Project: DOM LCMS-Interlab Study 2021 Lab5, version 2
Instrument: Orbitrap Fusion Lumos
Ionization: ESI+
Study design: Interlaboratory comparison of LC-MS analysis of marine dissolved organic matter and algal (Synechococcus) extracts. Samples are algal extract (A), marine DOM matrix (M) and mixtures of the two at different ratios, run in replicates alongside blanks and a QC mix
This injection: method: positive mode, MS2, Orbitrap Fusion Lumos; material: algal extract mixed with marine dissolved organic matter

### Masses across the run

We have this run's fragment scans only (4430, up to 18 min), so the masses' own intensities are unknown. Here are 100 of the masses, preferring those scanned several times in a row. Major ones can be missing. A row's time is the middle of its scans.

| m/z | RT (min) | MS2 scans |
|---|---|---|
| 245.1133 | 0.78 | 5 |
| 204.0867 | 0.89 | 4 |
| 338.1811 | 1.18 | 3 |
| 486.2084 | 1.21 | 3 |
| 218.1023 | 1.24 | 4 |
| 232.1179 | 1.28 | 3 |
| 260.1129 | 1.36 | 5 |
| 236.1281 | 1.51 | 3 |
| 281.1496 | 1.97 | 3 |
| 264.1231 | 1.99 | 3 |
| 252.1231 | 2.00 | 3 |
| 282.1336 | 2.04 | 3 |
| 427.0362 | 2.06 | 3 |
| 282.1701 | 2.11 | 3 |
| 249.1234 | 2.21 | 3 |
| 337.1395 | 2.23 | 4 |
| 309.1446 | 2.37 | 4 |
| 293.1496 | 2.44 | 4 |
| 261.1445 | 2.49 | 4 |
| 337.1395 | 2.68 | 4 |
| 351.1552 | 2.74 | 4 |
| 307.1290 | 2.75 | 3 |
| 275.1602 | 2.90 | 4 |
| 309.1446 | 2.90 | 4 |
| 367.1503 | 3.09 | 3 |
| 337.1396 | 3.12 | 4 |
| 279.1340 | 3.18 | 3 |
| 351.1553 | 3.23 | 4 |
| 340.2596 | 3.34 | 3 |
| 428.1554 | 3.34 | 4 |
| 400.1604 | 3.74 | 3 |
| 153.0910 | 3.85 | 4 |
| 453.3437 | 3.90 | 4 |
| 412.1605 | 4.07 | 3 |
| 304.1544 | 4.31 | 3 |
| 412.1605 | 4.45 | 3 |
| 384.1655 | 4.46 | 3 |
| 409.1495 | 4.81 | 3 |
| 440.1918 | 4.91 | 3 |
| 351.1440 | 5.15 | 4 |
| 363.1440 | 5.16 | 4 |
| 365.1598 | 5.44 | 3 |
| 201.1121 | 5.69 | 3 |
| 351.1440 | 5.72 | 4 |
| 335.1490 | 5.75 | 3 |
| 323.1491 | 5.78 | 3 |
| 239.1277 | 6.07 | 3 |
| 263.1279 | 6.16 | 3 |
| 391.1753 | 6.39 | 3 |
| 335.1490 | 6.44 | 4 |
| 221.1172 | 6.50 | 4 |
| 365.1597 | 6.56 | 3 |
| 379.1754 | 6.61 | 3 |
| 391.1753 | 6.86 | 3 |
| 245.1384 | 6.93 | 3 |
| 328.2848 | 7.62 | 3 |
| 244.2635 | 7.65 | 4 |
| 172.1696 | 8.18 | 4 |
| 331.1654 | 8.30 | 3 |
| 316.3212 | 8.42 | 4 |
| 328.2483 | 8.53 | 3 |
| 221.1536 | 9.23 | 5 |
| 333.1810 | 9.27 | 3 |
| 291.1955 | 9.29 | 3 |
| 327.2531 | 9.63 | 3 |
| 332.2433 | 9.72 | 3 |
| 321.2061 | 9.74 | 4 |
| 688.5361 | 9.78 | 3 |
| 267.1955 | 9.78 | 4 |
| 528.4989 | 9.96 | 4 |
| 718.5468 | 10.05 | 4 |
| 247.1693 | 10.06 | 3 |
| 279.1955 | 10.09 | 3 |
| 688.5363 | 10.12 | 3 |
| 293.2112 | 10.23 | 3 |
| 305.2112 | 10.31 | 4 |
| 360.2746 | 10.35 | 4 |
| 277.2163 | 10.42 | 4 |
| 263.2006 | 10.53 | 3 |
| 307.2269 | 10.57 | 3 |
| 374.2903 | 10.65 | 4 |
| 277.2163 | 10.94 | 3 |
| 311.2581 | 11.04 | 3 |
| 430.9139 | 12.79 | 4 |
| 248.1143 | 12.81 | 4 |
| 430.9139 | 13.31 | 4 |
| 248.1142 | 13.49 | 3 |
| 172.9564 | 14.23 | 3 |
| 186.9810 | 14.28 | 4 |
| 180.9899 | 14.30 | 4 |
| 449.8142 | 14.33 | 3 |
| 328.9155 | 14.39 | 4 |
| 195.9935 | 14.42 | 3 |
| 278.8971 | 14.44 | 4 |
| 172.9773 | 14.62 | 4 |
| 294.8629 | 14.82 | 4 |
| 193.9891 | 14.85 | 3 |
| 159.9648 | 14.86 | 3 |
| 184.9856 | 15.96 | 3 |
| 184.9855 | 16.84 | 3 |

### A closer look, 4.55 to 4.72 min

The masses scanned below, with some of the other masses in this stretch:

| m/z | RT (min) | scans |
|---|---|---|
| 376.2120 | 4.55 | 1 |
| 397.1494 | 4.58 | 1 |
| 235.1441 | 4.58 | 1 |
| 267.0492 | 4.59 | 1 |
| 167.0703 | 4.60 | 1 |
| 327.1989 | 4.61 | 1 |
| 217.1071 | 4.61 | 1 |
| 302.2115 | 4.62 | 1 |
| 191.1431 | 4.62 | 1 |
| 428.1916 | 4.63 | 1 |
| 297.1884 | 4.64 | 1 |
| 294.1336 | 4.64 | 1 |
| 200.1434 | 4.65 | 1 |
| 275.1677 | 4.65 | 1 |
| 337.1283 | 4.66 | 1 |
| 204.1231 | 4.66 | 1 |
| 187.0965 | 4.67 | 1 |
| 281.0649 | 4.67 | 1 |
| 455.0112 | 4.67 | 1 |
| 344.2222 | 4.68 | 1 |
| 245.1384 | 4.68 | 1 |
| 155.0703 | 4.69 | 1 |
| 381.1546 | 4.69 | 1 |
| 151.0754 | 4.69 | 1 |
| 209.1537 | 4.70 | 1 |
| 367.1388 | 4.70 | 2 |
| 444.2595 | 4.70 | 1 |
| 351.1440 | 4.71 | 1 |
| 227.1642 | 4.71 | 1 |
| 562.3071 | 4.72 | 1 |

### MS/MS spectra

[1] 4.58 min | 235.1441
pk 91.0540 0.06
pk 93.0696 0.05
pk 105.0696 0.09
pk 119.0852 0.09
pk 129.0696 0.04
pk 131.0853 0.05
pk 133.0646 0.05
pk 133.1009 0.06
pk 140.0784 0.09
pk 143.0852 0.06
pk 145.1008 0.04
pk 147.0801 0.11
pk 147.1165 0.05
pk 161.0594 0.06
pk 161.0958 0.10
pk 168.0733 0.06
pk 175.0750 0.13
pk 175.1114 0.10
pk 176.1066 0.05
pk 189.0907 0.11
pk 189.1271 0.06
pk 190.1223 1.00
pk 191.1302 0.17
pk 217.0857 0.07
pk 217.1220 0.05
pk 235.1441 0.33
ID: C13H19N2O2+; most likely C13H18N2O2 as [M+H]+. No structure assigned.

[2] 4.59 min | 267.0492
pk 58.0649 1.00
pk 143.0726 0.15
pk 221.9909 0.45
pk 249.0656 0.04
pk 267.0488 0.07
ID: [M+H]+ of C12H15BrN2; a weak lead is 5-Bromo-DMT, CN(C)CCc1c[nH]c2ccc(Br)cc12 or something close to it. Class: Indoles and derivatives.
Ranked candidates for C12H15BrN2 [M+H]+: 0.35 5-Bromo-DMT, CN(C)CCc1c[nH]c2ccc(Br)cc12; 0.05 2-(6-bromo-1H-indol-3-yl)-N,N-dimethylethanamine, CN(C)CCc1c[nH]c2cc(Br)ccc12; 0.60 something else

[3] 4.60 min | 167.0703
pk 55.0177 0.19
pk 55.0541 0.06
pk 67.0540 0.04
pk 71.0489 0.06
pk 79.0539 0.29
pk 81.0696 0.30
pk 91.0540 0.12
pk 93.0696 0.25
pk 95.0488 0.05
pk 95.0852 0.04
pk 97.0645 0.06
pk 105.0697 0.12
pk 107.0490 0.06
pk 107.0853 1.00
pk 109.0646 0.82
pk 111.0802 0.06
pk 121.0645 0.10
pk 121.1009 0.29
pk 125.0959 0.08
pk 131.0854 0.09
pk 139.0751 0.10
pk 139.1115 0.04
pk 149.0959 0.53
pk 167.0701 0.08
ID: C9H11O3+; most likely C9H10O3 as [M+H]+. No structure assigned.

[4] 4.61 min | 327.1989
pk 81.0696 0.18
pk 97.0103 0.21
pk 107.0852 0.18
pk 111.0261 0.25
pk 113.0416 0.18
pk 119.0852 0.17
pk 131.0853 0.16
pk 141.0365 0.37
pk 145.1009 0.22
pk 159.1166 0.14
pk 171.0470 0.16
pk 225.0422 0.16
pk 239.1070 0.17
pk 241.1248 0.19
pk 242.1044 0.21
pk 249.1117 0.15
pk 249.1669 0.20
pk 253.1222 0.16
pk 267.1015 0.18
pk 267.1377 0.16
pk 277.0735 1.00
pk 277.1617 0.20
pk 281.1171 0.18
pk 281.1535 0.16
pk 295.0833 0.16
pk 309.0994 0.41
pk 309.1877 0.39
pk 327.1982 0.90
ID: The ion is C18H31O3S+. A better scan would help confirm this.

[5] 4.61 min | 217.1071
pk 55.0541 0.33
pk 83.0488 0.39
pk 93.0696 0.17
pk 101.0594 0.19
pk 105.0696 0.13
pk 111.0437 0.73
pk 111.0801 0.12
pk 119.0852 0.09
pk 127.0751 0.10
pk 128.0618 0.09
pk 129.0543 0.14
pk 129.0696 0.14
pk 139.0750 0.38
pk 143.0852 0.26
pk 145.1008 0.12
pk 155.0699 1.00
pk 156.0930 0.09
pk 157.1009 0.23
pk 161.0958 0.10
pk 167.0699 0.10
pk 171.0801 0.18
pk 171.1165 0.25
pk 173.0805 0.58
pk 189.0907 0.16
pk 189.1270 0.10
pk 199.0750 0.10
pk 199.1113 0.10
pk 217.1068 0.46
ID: Ion formula probably C10H17O5+.
Ranked candidates: 0.21 Lactone G (AA-DEG), O=C1CCCCC(=O)OCCOCCO1 as [M+H]+; 0.04 bis(2-hydroxyethyl) hexanedioate, O=C(CCCCC(=O)OCCO)OCCO as [M+H-H2O]+; 0.75 something else

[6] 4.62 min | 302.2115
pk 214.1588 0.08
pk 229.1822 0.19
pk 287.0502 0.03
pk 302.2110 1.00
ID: Ion formula probably C19H28NO2+.

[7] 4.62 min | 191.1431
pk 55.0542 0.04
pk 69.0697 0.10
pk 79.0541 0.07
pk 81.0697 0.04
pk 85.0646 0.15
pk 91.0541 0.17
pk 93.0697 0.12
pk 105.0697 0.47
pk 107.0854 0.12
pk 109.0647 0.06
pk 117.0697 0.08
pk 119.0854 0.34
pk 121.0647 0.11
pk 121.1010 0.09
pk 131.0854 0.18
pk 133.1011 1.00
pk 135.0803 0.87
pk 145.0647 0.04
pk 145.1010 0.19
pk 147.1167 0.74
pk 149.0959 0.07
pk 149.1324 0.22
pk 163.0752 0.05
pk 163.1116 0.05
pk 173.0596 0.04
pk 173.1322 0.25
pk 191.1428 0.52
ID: The ion is C13H19O+.

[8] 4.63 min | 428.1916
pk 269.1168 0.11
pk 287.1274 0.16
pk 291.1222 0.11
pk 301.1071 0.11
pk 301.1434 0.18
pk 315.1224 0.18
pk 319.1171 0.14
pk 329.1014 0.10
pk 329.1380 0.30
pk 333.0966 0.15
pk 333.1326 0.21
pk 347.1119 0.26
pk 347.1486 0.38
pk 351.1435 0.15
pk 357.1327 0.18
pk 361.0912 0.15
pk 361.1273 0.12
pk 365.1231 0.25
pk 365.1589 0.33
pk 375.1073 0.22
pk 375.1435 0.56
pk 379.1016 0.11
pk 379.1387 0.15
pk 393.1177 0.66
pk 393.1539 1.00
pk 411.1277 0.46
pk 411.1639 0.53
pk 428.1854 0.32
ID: C20H30NO9+; most likely C20H26O9 as [M+NH4]+. No structure assigned.

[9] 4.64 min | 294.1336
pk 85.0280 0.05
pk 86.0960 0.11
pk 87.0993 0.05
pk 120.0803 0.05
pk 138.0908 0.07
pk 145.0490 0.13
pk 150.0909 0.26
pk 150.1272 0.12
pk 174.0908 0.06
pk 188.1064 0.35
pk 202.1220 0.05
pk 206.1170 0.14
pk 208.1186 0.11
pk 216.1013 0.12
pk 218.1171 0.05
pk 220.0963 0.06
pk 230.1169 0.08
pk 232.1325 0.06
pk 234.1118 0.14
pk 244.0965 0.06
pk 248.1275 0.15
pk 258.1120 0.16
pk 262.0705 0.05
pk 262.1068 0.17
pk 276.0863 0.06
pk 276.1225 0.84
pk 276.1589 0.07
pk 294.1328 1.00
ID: The ion is C15H20NO5+.

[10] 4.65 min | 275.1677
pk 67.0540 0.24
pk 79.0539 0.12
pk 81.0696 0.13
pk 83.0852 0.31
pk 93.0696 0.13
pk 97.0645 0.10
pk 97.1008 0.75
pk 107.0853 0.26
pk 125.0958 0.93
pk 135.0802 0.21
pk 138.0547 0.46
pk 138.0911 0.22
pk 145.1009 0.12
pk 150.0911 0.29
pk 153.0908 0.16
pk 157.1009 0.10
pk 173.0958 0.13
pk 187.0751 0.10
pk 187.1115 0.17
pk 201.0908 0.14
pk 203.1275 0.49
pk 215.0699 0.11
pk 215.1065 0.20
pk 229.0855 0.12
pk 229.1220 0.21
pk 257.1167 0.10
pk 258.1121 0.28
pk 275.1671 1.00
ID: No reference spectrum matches. No confident formula. Low-mass fragments fit 125.0958 C8H13O+, 97.1008 C7H13+, 83.0852 C6H11+, 81.0696 C6H9+, 67.0540 C5H7+.

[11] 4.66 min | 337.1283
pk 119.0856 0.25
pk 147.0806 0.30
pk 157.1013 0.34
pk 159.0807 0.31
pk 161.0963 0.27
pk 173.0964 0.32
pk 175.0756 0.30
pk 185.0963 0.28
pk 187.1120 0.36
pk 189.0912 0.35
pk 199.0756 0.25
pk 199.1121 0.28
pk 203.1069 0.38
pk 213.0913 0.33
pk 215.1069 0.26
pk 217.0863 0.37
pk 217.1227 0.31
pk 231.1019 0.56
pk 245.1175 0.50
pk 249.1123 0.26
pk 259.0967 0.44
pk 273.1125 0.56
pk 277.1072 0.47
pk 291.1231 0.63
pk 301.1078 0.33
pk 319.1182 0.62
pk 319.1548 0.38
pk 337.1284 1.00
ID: Ion formula probably C17H21O7+.

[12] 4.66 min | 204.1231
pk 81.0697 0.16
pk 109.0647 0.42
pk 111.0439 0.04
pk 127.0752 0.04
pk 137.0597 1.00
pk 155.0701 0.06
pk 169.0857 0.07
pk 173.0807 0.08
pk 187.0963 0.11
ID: The ion is C9H18NO4+.

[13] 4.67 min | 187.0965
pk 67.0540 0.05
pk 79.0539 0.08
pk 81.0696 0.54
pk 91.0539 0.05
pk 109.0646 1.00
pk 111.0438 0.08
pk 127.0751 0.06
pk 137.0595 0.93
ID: The ion is C9H15O4+.

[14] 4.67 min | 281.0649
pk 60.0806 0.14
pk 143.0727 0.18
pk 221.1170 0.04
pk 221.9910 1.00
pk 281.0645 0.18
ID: C13H18BrN2+; most likely C13H18BrN2 as [M]+. No structure assigned.
Ranked candidates for C13H18BrN2 [M]+: 0.16 2-(5-bromo-1H-indol-3-yl)ethyl-trimethylazanium, C[N+](C)(C)CCc1c[nH]c2ccc(Br)cc12; 0.05 C[N+](C)(C)CCc1c[nH]c2cc(Br)ccc12 (in silico); 0.79 something else

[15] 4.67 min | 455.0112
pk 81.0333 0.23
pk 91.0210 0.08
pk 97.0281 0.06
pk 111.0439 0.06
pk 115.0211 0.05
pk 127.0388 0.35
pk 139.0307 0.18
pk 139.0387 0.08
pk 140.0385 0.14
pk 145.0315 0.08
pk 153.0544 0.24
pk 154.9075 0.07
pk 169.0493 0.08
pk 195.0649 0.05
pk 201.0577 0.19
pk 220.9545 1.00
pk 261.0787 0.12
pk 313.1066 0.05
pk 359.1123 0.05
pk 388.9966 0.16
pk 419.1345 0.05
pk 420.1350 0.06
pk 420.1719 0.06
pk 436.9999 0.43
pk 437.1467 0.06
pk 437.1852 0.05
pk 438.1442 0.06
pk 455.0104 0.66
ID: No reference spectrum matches. No confident formula. Losses from the precursor: H2O to 436.9999. Low-mass fragments fit 169.0493 C8H9O4+, 153.0544 C8H9O3+, 139.0387 C7H7O3+, 127.0388 C6H7O3+, 81.0333 C5H5O+.

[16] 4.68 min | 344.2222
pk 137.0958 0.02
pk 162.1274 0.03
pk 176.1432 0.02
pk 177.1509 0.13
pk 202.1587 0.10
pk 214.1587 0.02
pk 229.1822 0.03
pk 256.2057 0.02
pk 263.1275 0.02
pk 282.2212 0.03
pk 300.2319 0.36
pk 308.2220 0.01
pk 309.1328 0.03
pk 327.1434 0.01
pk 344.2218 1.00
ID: The ion is C21H30NO3+.

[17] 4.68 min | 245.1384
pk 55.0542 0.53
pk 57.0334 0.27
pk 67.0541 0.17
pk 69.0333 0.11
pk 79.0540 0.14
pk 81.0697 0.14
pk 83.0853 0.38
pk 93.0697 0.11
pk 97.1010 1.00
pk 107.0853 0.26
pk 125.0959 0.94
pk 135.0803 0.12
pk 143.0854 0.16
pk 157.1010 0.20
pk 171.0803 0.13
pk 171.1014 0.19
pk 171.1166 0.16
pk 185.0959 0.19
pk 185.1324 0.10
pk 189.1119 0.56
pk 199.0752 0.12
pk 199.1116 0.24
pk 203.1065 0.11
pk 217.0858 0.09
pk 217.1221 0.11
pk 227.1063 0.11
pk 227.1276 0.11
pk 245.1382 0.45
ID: The ion is C12H21O5+.

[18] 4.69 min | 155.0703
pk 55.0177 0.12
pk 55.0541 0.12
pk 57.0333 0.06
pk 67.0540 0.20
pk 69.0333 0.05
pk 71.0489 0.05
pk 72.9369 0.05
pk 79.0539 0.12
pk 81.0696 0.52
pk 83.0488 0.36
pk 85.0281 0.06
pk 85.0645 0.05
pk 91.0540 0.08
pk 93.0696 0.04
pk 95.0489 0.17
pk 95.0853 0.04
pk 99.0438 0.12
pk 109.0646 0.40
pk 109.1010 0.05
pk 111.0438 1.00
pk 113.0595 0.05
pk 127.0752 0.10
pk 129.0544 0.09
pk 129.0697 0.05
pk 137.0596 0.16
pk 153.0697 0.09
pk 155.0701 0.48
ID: The ion is C8H11O3+.

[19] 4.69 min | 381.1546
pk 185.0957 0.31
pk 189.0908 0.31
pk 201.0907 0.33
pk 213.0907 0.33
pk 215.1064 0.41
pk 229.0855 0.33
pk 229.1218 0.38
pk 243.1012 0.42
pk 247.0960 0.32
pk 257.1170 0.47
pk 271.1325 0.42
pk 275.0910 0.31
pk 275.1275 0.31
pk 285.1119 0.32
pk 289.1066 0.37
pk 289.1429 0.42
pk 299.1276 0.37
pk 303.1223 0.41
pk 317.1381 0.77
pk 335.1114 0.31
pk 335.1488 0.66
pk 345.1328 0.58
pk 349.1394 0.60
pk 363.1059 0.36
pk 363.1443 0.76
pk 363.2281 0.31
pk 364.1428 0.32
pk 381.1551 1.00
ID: C19H25O8+; most likely C19H24O8 as [M+H]+. No structure assigned.

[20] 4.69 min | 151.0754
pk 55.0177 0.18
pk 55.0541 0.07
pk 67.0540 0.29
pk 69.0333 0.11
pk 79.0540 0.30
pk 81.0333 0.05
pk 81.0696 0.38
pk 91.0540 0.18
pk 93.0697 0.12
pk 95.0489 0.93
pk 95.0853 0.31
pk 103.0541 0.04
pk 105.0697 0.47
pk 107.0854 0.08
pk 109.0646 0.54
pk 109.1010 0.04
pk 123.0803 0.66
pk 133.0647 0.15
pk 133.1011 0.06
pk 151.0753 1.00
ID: The ion is C9H11O2+.

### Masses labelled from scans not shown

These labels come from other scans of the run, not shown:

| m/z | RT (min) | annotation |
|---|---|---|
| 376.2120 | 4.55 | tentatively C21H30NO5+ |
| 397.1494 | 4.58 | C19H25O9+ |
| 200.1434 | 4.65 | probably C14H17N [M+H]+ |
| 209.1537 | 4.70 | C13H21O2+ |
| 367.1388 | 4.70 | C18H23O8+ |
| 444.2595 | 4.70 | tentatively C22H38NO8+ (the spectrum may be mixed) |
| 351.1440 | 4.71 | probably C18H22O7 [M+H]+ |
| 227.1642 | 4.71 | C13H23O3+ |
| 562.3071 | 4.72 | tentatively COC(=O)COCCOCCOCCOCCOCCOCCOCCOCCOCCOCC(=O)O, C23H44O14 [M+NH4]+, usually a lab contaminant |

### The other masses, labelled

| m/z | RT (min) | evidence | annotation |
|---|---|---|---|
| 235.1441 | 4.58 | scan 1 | probably C13H18N2O2 [M+H]+ |
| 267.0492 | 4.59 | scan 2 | tentatively 5-Bromo-DMT or an isomer, C12H15BrN2 [M+H]+ |
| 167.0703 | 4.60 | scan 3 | probably C9H10O3 [M+H]+ |
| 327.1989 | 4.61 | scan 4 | probably C18H31O3S+ |
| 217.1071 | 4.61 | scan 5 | tentatively C10H17O5+ |
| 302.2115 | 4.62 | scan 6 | tentatively C19H28NO2+ |
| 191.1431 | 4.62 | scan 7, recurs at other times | C13H19O+ (perhaps background, or a peak's tail) |
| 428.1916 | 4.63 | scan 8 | probably C20H26O9 [M+NH4]+ |
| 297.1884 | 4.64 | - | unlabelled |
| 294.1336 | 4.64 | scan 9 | C15H20NO5+ |
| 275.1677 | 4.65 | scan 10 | unlabelled |
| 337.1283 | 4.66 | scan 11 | tentatively C17H21O7+ |
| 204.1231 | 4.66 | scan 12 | C9H18NO4+ |
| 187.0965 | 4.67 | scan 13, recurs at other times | C9H15O4+ (perhaps background, or a peak's tail) |
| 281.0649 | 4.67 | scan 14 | probably C13H18BrN2 [M]+ |
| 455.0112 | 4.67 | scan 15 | unlabelled |
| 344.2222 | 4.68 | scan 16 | C21H30NO3+ |
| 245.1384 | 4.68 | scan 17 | C12H21O5+ |
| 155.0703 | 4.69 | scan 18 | C8H11O3+ |
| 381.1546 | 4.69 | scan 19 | probably C19H24O8 [M+H]+ |
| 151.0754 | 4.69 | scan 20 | C9H11O2+ |